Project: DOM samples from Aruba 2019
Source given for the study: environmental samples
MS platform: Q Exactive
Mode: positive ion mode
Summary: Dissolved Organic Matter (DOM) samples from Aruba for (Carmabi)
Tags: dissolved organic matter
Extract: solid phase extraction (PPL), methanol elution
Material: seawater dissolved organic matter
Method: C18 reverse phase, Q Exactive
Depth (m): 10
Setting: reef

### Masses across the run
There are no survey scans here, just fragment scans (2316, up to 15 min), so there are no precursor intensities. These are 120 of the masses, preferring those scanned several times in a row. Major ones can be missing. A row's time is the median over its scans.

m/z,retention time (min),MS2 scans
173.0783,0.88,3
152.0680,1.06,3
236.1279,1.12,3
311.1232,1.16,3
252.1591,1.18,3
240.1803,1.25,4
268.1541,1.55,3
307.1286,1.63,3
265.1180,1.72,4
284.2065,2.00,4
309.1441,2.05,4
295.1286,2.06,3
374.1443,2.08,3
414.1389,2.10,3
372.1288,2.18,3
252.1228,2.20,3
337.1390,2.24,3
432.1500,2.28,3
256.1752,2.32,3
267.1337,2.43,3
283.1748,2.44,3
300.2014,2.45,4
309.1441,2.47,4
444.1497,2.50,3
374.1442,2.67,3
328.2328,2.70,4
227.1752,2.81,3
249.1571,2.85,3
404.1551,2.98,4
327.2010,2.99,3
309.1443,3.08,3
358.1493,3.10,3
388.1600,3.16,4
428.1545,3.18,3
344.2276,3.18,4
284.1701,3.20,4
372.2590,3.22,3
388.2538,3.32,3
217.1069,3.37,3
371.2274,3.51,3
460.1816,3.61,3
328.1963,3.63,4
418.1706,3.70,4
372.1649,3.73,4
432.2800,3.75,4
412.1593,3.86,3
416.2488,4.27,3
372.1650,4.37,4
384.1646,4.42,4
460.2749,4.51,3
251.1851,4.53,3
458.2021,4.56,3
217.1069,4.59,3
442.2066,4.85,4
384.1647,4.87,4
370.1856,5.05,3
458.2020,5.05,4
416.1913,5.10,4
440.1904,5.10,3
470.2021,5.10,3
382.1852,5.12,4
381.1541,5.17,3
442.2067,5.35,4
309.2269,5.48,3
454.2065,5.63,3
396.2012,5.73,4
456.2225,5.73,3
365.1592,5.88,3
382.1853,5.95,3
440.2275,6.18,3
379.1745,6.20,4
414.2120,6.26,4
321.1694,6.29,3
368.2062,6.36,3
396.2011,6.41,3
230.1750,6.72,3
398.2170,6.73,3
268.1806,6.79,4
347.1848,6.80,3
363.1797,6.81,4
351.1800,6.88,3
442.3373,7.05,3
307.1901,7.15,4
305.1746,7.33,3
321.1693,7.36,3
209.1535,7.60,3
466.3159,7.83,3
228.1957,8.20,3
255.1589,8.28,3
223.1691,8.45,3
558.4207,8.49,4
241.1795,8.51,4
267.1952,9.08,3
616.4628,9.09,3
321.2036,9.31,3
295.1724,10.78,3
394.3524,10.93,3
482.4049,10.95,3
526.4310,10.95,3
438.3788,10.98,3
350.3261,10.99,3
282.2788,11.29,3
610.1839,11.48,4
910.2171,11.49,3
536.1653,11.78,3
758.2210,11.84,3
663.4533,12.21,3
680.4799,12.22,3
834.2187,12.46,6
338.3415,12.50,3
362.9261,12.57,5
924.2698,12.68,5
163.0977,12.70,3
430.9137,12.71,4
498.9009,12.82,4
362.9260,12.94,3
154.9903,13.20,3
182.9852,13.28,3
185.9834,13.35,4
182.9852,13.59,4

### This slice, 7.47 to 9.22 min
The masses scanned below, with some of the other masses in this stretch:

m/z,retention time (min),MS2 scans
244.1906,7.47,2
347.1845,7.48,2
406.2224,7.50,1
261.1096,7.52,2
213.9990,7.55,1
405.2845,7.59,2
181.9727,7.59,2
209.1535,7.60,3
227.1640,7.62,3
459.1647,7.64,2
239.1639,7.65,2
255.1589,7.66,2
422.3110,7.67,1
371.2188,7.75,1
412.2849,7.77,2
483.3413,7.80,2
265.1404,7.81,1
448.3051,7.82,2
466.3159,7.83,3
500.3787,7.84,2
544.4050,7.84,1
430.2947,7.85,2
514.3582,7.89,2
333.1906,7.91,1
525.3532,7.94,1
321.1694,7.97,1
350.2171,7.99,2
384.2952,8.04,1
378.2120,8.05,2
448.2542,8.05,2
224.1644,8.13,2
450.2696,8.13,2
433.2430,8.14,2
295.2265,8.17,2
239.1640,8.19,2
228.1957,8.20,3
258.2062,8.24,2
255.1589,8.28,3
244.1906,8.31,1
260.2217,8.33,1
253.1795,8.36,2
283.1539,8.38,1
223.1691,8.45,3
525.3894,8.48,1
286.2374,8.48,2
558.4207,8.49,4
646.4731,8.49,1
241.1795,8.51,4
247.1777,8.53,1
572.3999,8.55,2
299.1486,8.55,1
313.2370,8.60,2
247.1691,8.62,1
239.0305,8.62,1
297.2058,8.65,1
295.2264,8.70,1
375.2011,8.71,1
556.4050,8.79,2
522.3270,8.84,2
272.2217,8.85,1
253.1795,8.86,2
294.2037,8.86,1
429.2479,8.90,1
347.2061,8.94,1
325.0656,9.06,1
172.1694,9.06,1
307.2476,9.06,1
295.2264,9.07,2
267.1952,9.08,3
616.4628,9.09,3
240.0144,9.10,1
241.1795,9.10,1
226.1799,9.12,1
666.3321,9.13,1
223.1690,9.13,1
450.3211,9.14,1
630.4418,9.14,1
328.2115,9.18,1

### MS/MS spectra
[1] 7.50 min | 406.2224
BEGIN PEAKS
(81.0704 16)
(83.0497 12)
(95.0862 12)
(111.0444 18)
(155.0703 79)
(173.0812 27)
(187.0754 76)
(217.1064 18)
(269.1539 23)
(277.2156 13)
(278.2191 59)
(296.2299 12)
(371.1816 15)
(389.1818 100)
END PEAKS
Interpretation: Best ion formula, uncertain: C22H32NO6+. (p = 0.60).
Assigned peaks:
81.0704 C6H9+
83.0497 C5H7O+
95.0862 C7H11+
111.0444 C6H7O2+
155.0703 C8H11O3+
173.0812 C8H13O4+
187.0754 C12H11O2+
217.1064 C10H17O5+
269.1539 C18H21O2+
277.2156 C18H29O2+

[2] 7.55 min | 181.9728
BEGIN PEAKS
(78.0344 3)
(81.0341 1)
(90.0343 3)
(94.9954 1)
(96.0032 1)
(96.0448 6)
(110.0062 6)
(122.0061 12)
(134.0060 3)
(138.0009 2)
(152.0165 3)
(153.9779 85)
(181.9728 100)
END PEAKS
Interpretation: C7H4NOS2+; most likely C7H3NOS2 as [M+H]+. No structure assigned. (p = 0.78).
Assigned peaks:
110.0062 C5H4NS+ (loss of C2OS)
122.0061 C6H4NS+ (loss of COS)
134.0060 C7H4NS+ (loss of OS)
153.9779 C6H4NS2+ (loss of CO)
181.9728 C7H4NOS2+ (precursor)

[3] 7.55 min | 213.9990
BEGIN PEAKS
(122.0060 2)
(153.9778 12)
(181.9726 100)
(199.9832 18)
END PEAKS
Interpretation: C8H8NO2S2+; most likely C8H7NO2S2 as [M+H]+. No structure assigned. (p = 0.81).
Assigned peaks:
153.9778 C6H4NS2+ (loss of C2H4O2)
181.9726 C7H4NOS2+ (loss of CH4O)
199.9832 C7H6NO2S2+ (loss of CH2)

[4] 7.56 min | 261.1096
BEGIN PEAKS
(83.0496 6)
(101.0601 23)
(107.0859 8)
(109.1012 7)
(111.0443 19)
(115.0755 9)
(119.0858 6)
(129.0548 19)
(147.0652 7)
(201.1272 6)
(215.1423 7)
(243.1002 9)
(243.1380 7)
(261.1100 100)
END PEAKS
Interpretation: C13H18NaO4+; most likely C13H18O4 as [M+Na]+. No structure assigned. (p = 0.87).
Assigned peaks:
83.0496 C5H7O+
101.0601 C5H9O2+
107.0859 C8H11+
109.1012 C8H13+
111.0443 C6H7O2+
115.0755 C6H11O2+
119.0858 C9H11+
129.0548 C6H9O3+
147.0652 C6H11O4+
243.1002 C13H16NaO3+ (loss of H2O)
261.1100 C13H18NaO4+ (precursor)

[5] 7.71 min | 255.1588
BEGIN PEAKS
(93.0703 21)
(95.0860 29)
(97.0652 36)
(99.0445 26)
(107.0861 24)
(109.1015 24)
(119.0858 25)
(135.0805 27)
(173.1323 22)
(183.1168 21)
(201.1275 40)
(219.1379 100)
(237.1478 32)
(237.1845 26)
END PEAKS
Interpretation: C14H23O4+; most likely C14H22O4 as [M+H]+. No structure assigned. (p = 0.79).
Assigned peaks:
93.0703 C7H9+
95.0860 C7H11+
97.0652 C6H9O+
99.0445 C5H7O2+
107.0861 C8H11+
109.1015 C8H13+
119.0858 C9H11+
135.0805 C9H11O+
173.1323 C13H17+
183.1168 C14H15+
201.1275 C14H17O+ (loss of 3 H2O)
219.1379 C14H19O2+ (loss of 2 H2O)
237.1478 C14H21O3+ (loss of H2O)

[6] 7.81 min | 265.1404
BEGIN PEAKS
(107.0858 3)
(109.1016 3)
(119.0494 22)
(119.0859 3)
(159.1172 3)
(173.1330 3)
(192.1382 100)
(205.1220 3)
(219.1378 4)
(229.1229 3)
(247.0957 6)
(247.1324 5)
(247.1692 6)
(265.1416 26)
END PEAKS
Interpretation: Best ion formula, uncertain: C13H22NaO4+. Much of the strong signal is not assigned to this ion.

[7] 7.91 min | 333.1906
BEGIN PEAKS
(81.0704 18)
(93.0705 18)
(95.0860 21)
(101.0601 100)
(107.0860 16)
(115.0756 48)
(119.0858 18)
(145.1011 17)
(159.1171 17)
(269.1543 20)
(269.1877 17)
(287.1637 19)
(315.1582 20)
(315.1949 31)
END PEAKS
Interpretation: C16H29O7+; most likely C16H28O7 as [M+H]+. No structure assigned. (p = 0.89).
Assigned peaks:
81.0704 C6H9+
93.0705 C7H9+
95.0860 C7H11+
101.0601 C5H9O2+
107.0860 C8H11+
115.0756 C6H11O2+
119.0858 C9H11+
145.1011 C11H13+
159.1171 C12H15+

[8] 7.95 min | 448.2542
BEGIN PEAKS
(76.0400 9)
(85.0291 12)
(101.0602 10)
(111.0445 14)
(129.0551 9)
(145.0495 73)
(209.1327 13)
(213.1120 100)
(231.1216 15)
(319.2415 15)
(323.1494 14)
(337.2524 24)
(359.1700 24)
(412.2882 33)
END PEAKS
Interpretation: Best ion formula, uncertain: C21H38NO9+. This ion alone may not settle the call. (p = 0.62).
Assigned peaks:
76.0400 C2H6NO2+
85.0291 C4H5O2+
101.0602 C5H9O2+
111.0445 C6H7O2+
129.0551 C6H9O3+
145.0495 C6H9O4+
209.1327 C16H17+
213.1120 C11H17O4+
359.1700 C17H27O8+ (loss of C4H11NO)

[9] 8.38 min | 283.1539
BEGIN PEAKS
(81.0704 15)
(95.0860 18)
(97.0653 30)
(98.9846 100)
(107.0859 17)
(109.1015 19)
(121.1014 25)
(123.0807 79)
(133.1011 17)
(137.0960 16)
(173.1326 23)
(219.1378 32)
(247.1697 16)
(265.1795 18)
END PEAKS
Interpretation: C15H23O5+; most likely C15H22O5 as [M+H]+. No structure assigned. (p = 0.78).
Assigned peaks:
81.0704 C6H9+
95.0860 C7H11+
97.0653 C6H9O+
107.0859 C8H11+
109.1015 C8H13+
121.1014 C9H13+
123.0807 C8H11O+
133.1011 C10H13+
137.0960 C9H13O+
173.1326 C13H17+
219.1378 C14H19O2+ (loss of CH2O2 + H2O)
Possible structures for C15H22O5 [M+H]+ (probability):
artemisinin, CC1CCC2C(C)C(=O)OC3OC4(C)CCC1C32OO4 0.14
CC1CCC2C(C)(C=O)OC3OC4(C)CCC1C32OO4 0.04
CC1CCC2CC(=O)OC3(C)OC4(C)CCC1C23OO4 0.04
not listed 0.78

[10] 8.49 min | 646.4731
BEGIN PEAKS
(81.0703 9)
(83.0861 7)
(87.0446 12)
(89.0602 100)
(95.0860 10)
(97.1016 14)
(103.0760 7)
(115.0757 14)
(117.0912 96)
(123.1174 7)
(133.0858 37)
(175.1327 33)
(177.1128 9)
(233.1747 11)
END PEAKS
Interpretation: Tentatively CCCCCCCCCOCCOCCOCCOCCOCCOCCOCCOCCOCCOCCOCCO or a related isomer (C31H64O12, [M+NH4]+). (p = 0.51). Likely class: Organooxygen compounds.
Assigned peaks:
81.0703 C6H9+
83.0861 C6H11+
87.0446 C4H7O2+
89.0602 C4H9O2+
95.0860 C7H11+
97.1016 C7H13+
103.0760 C5H11O2+
115.0757 C6H11O2+
117.0912 C6H13O2+
123.1174 C9H15+
133.0858 C6H13O3+
175.1327 C9H19O3+
177.1128 C8H17O4+
233.1747 C12H25O4+

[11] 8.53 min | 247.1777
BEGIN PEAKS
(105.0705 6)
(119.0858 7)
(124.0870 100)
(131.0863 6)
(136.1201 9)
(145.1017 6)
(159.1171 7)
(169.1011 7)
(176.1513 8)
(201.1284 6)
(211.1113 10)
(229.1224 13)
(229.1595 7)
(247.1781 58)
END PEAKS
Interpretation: No annotation.

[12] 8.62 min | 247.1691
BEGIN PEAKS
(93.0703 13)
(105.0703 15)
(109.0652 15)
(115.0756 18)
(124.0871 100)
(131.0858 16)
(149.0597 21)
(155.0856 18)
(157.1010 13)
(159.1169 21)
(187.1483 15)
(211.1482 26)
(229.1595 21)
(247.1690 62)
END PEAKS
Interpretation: The ion is C16H23O2+. (p = 1.00).
Assigned peaks:
93.0703 C7H9+
105.0703 C8H9+
109.0652 C7H9O+
115.0756 C6H11O2+
131.0858 C10H11+
149.0597 C9H9O2+ (loss of C7H14)
157.1010 C12H13+ (loss of C4H10O2)
159.1169 C12H15+ (loss of C4H8O2)
187.1483 C14H19+ (loss of C2H4O2)
211.1482 C16H19+ (loss of 2 H2O)
229.1595 C16H21O+ (loss of H2O)
247.1690 C16H23O2+ (precursor)

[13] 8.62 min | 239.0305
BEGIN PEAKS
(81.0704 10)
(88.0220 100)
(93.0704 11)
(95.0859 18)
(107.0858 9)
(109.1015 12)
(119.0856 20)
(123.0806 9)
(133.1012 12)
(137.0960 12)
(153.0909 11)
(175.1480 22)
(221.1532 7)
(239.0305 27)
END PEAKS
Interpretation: Formula candidates: C10H11N2OS2+ 0.72. If right, neutral C10H10N2OS2, [M+H]+. If C10H11N2OS2+: assigned product ions: 119.0856 C9H11+, 107.0858 C8H11+, 93.0704 C7H9+, 88.0220 C3H6NS+, 81.0704 C6H9+.

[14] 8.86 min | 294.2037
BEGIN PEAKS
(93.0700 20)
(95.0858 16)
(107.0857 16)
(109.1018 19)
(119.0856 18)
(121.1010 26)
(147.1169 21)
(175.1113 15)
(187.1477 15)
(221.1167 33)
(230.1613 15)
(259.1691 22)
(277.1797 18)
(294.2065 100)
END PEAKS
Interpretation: C15H29NNaO3+; most likely C15H29NO3 as [M+Na]+. No structure assigned. This ion alone may not settle the call. (p = 0.92).
Assigned peaks:
93.0700 C7H9+
95.0858 C7H11+
107.0857 C8H11+
109.1018 C8H13+
119.0856 C9H11+
121.1010 C9H13+
147.1169 C11H15+
175.1113 C12H15O+
187.1477 C14H19+
294.2065 C15H29NNaO3+ (precursor)

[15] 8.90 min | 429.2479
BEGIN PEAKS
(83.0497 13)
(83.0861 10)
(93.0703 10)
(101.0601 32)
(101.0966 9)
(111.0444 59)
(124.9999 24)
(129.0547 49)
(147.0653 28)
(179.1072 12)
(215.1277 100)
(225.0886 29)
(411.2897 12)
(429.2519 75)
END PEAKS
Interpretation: The ion at 215.1277 would be the monomer if this is a proton-bound dimer. Formula candidates: C22H37O8+ 0.73. If C22H37O8+: assigned product ions: 215.1277 C11H19O4+, 179.1072 C11H15O2+, 147.0653 C6H11O4+, 129.0547 C6H9O3+, 111.0444 C6H7O2+, 101.0966 C6H13O+, 101.0601 C5H9O2+, 93.0703 C7H9+, 83.0861 C6H11+, 83.0497 C5H7O+.

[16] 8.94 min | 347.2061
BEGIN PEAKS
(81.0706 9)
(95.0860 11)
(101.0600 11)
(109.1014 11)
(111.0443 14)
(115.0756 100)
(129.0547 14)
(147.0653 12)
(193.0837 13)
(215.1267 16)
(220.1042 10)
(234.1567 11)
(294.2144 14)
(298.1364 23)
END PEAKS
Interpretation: C17H31O7+; most likely C17H30O7 as [M+H]+. No structure assigned. (p = 0.86).
Assigned peaks:
81.0706 C6H9+
95.0860 C7H11+
101.0600 C5H9O2+
109.1014 C8H13+
111.0443 C6H7O2+
115.0756 C6H11O2+
129.0547 C6H9O3+
147.0653 C6H11O4+

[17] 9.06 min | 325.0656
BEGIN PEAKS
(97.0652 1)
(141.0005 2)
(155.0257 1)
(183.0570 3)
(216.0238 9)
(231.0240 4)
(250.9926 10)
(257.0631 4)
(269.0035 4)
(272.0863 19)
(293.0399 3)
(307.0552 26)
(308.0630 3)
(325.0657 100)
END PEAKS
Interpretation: C16H18ClO3S+; most likely C16H17ClO3S as [M+H]+. No structure assigned. (p = 0.93).
Assigned peaks:
97.0652 C6H9O+
141.0005 C6H5O2S+
155.0257 C8H8ClO+
183.0570 C10H12ClO+
216.0238 C12H8O2S+•
231.0240 C10H12ClO2S+ (loss of C6H6O)
250.9926 C12H8ClO2S+ (loss of C4H10O)
257.0631 C15H13O2S+
269.0035 C12H10ClO3S+ (loss of C4H8)
272.0863 C16H16O2S+•
293.0399 C15H14ClO2S+ (loss of CH4O)
307.0552 C16H16ClO2S+ (loss of H2O)
308.0630 C16H17ClO2S+•
325.0657 C16H18ClO3S+ (precursor)

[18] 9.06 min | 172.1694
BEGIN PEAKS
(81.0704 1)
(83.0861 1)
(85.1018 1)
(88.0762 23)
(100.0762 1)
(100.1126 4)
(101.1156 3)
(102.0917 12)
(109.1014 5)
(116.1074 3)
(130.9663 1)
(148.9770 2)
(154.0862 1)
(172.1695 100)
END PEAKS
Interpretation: C10H22NO+; most likely C10H21NO as [M+H]+. No structure assigned. (p = 0.94).
Assigned peaks:
81.0704 C6H9+
88.0762 C4H10NO+ (loss of C6H12)
100.1126 C6H14N+ (loss of C4H8O)
102.0917 C5H12NO+ (loss of C5H10)
109.1014 C8H13+
116.1074 C6H14NO+ (loss of C4H8)
172.1695 C10H22NO+ (precursor)
Possible structures for C10H21NO [M+H]+ (probability):
Decanamide, CCCCCCCCCC(N)=O 0.12
N,N-Dimethyloctanamide, CCCCCCCC(=O)N(C)C 0.07
not listed 0.81

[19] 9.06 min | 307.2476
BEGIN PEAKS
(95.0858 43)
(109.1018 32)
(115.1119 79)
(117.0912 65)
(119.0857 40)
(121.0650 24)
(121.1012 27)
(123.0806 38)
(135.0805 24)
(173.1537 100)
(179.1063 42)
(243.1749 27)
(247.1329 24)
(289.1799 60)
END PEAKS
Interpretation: C16H35O5+; most likely C16H34O5 as [M+H]+. No structure assigned. (p = 0.97). Likely class: Organooxygen compounds.
Assigned peaks:
95.0858 C7H11+
109.1018 C8H13+
115.1119 C7H15O+
117.0912 C6H13O2+
119.0857 C9H11+
121.0650 C8H9O+
121.1012 C9H13+
123.0806 C8H11O+
135.0805 C9H11O+
173.1537 C10H21O2+
Possible structures for C16H34O5 [M+H]+ (probability):
CCCCOCC(C)OCC(C)OCC(C)OCC(C)O 0.09
2-[2-[2-(2-butoxypropoxy)propoxy]propoxy]propan-1-ol, CCCCOC(C)COC(C)COC(C)COC(C)CO 0.03
not listed 0.88

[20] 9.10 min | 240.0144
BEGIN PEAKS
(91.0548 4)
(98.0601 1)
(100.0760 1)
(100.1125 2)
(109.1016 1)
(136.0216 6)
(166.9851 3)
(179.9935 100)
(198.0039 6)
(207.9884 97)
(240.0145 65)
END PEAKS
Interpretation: Likely methyl 2-(1,3-benzothiazol-2-ylsulfanyl)acetate, COC(=O)CSc1nc2ccccc2s1 (C10H9NO2S2, [M+H]+). (p = 0.80). Likely class: Benzothiazoles.
Assigned peaks:
91.0548 C7H7+
136.0216 C7H6NS+
179.9935 C8H6NS2+ (loss of C2H4O2)
198.0039 C8H8NOS2+ (loss of C2H2O)
207.9884 C9H6NOS2+ (loss of CH4O)
240.0145 C10H10NO2S2+ (precursor)
Possible structures for C10H9NO2S2 [M+H]+ (probability):
methyl 2-(1,3-benzothiazol-2-ylsulfanyl)acetate, COC(=O)CSc1nc2ccccc2s1 0.80
not listed 0.20

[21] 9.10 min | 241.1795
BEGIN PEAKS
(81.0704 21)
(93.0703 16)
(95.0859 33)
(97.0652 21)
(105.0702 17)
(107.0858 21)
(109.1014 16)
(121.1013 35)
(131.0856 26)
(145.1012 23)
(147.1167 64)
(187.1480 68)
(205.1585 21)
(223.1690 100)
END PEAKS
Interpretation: A weak lead: FA 14:2;O, C14H24O3, [M+H]+. (p = 0.51).
Assigned peaks:
81.0704 C6H9+
93.0703 C7H9+
95.0859 C7H11+
97.0652 C6H9O+
105.0702 C8H9+
107.0858 C8H11+
109.1014 C8H13+
121.1013 C9H13+
131.0856 C10H11+
145.1012 C11H13+
147.1167 C11H15+
187.1480 C14H19+ (loss of 3 H2O)
205.1585 C14H21O+ (loss of 2 H2O)
223.1690 C14H23O2+ (loss of H2O)

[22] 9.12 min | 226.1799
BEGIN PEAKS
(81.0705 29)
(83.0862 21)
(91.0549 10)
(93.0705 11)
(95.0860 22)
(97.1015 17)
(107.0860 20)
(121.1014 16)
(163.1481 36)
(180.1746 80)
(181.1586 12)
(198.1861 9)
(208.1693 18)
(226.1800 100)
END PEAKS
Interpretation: The ion is C13H24NO2+. (p = 1.00).
Assigned peaks:
81.0705 C6H9+
83.0862 C6H11+
91.0549 C7H7+
93.0705 C7H9+
95.0860 C7H11+
97.1015 C7H13+
107.0860 C8H11+
121.1014 C9H13+
163.1481 C12H19+ (loss of CH5NO2)
180.1746 C12H22N+ (loss of CH2O2)
181.1586 C12H21O+ (loss of CH3NO)
198.1861 C12H24NO+ (loss of CO)
208.1693 C13H22NO+ (loss of H2O)
226.1800 C13H24NO2+ (precursor)
Possible structures (probability):
13-amino-13-oxotridecanoic acid, NC(=O)CCCCCCCCCCCC(=O)O as [M+H-H2O]+ (in silico) 0.09
azacyclotetradecane-2,14-dione, O=C1CCCCCCCCCCCC(=O)N1 as [M+H]+ 0.03
12-(methylamino)-12-oxododecanoic acid, CNC(=O)CCCCCCCCCCC(=O)O as [M+H-H2O]+ 0.03
not listed 0.85

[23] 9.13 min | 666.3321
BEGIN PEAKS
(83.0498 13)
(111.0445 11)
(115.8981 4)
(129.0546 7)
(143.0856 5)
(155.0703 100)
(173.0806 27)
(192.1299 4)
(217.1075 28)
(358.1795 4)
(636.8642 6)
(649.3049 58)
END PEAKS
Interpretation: C30H52NO15+; most likely C30H48O15 as [M+NH4]+. No structure assigned. (p = 0.92). Likely class: Carboxylic acids and derivatives.
Assigned peaks:
83.0498 C5H7O+
111.0445 C6H7O2+
129.0546 C6H9O3+
143.0856 C11H11+
155.0703 C8H11O3+
173.0806 C8H13O4+
217.1075 C10H17O5+
358.1795 C24H24NO2+
Possible structures for C30H48O15 [M+NH4]+ (probability):
O=C1CCCCC(=O)OCCOCCOC(=O)CCCCC(=O)OCCOCCOC(=O)CCCCC(=O)OCCOCCO1 (in silico) 0.21
not listed 0.79

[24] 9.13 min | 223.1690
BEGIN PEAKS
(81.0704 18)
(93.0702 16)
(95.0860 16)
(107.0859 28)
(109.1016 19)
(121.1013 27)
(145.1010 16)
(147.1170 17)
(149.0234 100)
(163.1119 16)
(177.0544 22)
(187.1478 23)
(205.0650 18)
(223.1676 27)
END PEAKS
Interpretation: Elutes with scan 21, and the two masses fit one molecule, C14H24O3, as [M+H]+ there and [M+H-H2O]+ here. That would make the ion C14H23O2+.
Assigned peaks:
81.0704 C6H9+
93.0702 C7H9+
95.0860 C7H11+
107.0859 C8H11+
109.1016 C8H13+
121.1013 C9H13+
145.1010 C11H13+
147.1170 C11H15+ (loss of C3H8O2)
163.1119 C11H15O+ (loss of C3H8O)
187.1478 C14H19+ (loss of 2 H2O)
223.1676 C14H23O2+ (precursor)

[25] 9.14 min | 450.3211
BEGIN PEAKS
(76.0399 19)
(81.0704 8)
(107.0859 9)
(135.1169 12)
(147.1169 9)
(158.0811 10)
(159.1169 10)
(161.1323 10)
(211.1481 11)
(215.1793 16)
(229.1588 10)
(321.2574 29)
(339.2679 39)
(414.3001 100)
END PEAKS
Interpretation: [M+H]+ of C26H43NO5: Glycoursodeoxycholic acid, CC(CCC(=O)NCC(=O)O)C1CCC2C3C(O)CC4CC(O)CCC4(C)C3CCC12C, or an isomer much like it. (p = 0.99). Likely class: Steroids and steroid derivatives.
Assigned peaks:
76.0399 C2H6NO2+
81.0704 C6H9+
107.0859 C8H11+
135.1169 C10H15+
147.1169 C11H15+
158.0811 C7H12NO3+
159.1169 C12H15+
161.1323 C12H17+
211.1481 C16H19+
215.1793 C16H23+
229.1588 C16H21O+
321.2574 C24H33+
339.2679 C24H35O+
414.3001 C26H40NO3+ (loss of 2 H2O)
Possible structures for C26H43NO5 [M+H]+ (probability):
Glycoursodeoxycholic acid, CC(CCC(=O)NCC(=O)O)C1CCC2C3C(O)CC4CC(O)CCC4(C)C3CCC12C 0.36
glycodeoxycholic acid, CC(CCC(=O)NCC(=O)O)C1CCC2C3CCC4CC(O)CCC4(C)C3CC(O)C12C 0.10
Glycohyodeoxycholic acid, CC(CCC(=O)NCC(=O)O)C1CCC2C3CC(O)C4CC(O)CCC4(C)C3CCC12C 0.05
not listed 0.49

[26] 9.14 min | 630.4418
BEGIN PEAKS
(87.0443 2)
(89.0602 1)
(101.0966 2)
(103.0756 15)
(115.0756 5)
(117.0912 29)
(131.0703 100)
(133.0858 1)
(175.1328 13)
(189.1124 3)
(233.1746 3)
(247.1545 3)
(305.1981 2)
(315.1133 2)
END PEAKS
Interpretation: C30H64NO12+; most likely C30H60O12 as [M+NH4]+. No structure assigned. (p = 0.96).
Assigned peaks:
103.0756 C5H11O2+
115.0756 C6H11O2+
117.0912 C6H13O2+
131.0703 C6H11O3+
175.1328 C9H19O3+
Possible structures for C30H60O12 [M+NH4]+ (probability):
CC(O)COC(C)COC(C)COC(C)COC(C)COC(C)COC(C)COC(C)COC(C)COC(C)C(=O)O (in silico) 0.09
CC(O)COC(C)COC(C)COC(C)COC(C)COC(C)COC(C)COC(C)COC(C)COCCC(=O)O 0.06
not listed 0.85

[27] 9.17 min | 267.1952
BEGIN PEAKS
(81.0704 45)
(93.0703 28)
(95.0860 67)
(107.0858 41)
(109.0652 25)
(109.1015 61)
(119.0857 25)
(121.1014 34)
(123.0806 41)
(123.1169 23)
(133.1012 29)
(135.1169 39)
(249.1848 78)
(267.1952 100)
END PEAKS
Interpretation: The ion is C16H27O3+. (p = 1.00).
Assigned peaks:
81.0704 C6H9+
93.0703 C7H9+
95.0860 C7H11+
107.0858 C8H11+
109.0652 C7H9O+
109.1015 C8H13+
119.0857 C9H11+
121.1014 C9H13+
123.0806 C8H11O+
123.1169 C9H15+
133.1012 C10H13+
135.1169 C10H15+
249.1848 C16H25O2+ (loss of H2O)
267.1952 C16H27O3+ (precursor)

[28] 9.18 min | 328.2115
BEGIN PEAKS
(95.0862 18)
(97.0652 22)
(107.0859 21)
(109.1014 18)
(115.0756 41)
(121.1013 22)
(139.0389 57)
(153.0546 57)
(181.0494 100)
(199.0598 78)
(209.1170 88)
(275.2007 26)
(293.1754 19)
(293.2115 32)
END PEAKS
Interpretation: C17H30NO5+; most likely C17H26O5 as [M+NH4]+. No structure assigned. This scan alone may not settle the call. (p = 0.81).
Assigned peaks:
95.0862 C7H11+
97.0652 C6H9O+
107.0859 C8H11+
109.1014 C8H13+
115.0756 C6H11O2+
121.1013 C9H13+
139.0389 C7H7O3+
153.0546 C8H9O3+
199.0598 C9H11O5+
209.1170 C12H17O3+
293.1754 C17H25O4+ (loss of H2O + NH3)

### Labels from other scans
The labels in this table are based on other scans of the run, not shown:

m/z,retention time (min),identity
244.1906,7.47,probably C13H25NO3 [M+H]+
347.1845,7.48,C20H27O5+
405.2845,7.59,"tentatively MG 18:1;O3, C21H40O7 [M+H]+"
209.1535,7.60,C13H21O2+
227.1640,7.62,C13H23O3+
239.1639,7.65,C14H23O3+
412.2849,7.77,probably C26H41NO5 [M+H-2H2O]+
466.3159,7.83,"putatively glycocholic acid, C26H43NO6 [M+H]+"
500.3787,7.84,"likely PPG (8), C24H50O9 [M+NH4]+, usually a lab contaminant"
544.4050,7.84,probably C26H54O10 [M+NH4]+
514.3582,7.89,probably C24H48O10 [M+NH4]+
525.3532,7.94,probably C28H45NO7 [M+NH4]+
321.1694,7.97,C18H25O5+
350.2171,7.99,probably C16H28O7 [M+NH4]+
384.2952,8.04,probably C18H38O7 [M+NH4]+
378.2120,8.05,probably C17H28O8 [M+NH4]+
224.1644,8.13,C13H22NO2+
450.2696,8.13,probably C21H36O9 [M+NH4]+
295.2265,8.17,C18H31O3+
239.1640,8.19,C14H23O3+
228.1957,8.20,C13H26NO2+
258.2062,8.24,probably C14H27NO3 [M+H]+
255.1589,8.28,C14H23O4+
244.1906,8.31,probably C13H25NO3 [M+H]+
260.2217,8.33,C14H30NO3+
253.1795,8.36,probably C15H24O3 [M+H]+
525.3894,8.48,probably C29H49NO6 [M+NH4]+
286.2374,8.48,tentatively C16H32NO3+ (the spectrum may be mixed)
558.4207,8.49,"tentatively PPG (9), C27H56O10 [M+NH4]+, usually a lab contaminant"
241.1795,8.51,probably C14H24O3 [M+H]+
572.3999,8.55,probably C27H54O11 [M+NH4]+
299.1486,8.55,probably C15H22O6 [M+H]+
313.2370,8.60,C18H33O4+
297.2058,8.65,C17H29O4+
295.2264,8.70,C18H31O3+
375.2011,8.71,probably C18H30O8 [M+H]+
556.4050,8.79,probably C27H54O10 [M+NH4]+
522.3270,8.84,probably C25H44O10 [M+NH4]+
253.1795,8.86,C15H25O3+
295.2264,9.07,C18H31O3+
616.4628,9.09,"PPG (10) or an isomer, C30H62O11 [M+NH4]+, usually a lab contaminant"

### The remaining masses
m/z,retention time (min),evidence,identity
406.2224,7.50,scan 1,tentatively C22H32NO6+
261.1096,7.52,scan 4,probably C13H18O4 [M+Na]+
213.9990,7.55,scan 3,probably C8H7NO2S2 [M+H]+
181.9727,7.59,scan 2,probably C7H3NOS2 [M+H]+
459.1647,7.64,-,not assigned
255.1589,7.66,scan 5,probably C14H22O4 [M+H]+
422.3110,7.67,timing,probably [M+NH4]+ of the molecule that gives 405.2845 (tentatively MG 18:1;O3)
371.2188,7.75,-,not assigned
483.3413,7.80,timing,probably [M+NH4]+ of the molecule that gives 466.3159 (putatively glycocholic acid)
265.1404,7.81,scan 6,tentatively C13H22NaO4+ (the spectrum may be mixed)
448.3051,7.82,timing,probably [M+H-H2O]+ of the molecule that gives 466.3159 (putatively glycocholic acid)
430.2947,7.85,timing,probably [M+H-2H2O]+ of the molecule that gives 466.3159 (putatively glycocholic acid)
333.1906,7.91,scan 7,probably C16H28O7 [M+H]+
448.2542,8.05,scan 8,tentatively C21H38NO9+
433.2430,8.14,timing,probably [M+H]+ of the molecule that gives 450.2696 (C21H36O9)
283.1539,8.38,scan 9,probably C15H22O5 [M+H]+
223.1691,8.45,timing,probably [M+H-H2O]+ of the molecule that gives 241.1795 (C14H24O3)
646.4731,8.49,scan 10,"tentatively CCCCCCCCCOCCOCCOCCOCCOCCOCCOCCOCCOCCOCCOCCO or an isomer, C31H64O12 [M+NH4]+, usually a lab contaminant"
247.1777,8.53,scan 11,not assigned
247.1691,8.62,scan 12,C16H23O2+
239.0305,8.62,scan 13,not assigned
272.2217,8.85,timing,probably [M+H]+ of the molecule that gives 294.2037 (C15H29NO3)
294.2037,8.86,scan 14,probably C15H29NO3 [M+Na]+
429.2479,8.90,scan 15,not assigned
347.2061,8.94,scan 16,probably C17H30O7 [M+H]+
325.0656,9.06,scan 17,probably C16H17ClO3S [M+H]+
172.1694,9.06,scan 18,probably C10H21NO [M+H]+
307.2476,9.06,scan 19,probably C16H34O5 [M+H]+
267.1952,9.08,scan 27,C16H27O3+
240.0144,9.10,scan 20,"likely methyl 2-(1,3-benzothiazol-2-ylsulfanyl)acetate, C10H9NO2S2 [M+H]+, usually a lab contaminant"
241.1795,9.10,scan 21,"tentatively FA 14:2;O, C14H24O3 [M+H]+"
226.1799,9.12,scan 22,C13H24NO2+
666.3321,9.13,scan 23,probably C30H48O15 [M+NH4]+
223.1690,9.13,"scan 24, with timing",probably [M+H-H2O]+ of the molecule that gives 241.1795 (tentatively FA 14:2;O)
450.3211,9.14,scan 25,"Glycoursodeoxycholic acid or an isomer, C26H43NO5 [M+H]+"
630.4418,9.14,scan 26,probably C30H60O12 [M+NH4]+
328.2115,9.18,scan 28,probably C17H26O5 [M+NH4]+

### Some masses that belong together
- At 7.59 min, 2 masses probably come from one molecule, tentatively MG 18:1;O3 (C21H40O7): 405.2845 [M+H]+ and 422.3110 [M+NH4]+.
- At 7.83 min, 4 masses probably come from one molecule, putatively glycocholic acid (C26H43NO6): 466.3159 [M+H]+, 483.3413 [M+NH4]+, 448.3051 [M+H-H2O]+ and 430.2947 [M+H-2H2O]+.
- At 8.13 min, 2 masses probably come from one molecule, C21H36O9: 450.2696 [M+NH4]+ and 433.2430 [M+H]+.
- At 8.51 min, 2 masses probably come from one molecule, C14H24O3: 241.1795 [M+H]+ and 223.1691 [M+H-H2O]+.
- At 8.86 min, 2 masses probably come from one molecule, C15H29NO3: 294.2037 [M+Na]+ and 272.2217 [M+H]+.
- At 9.10 min, 2 masses probably come from one molecule, tentatively FA 14:2;O (C14H24O3): 241.1795 [M+H]+ and 223.1690 [M+H-H2O]+.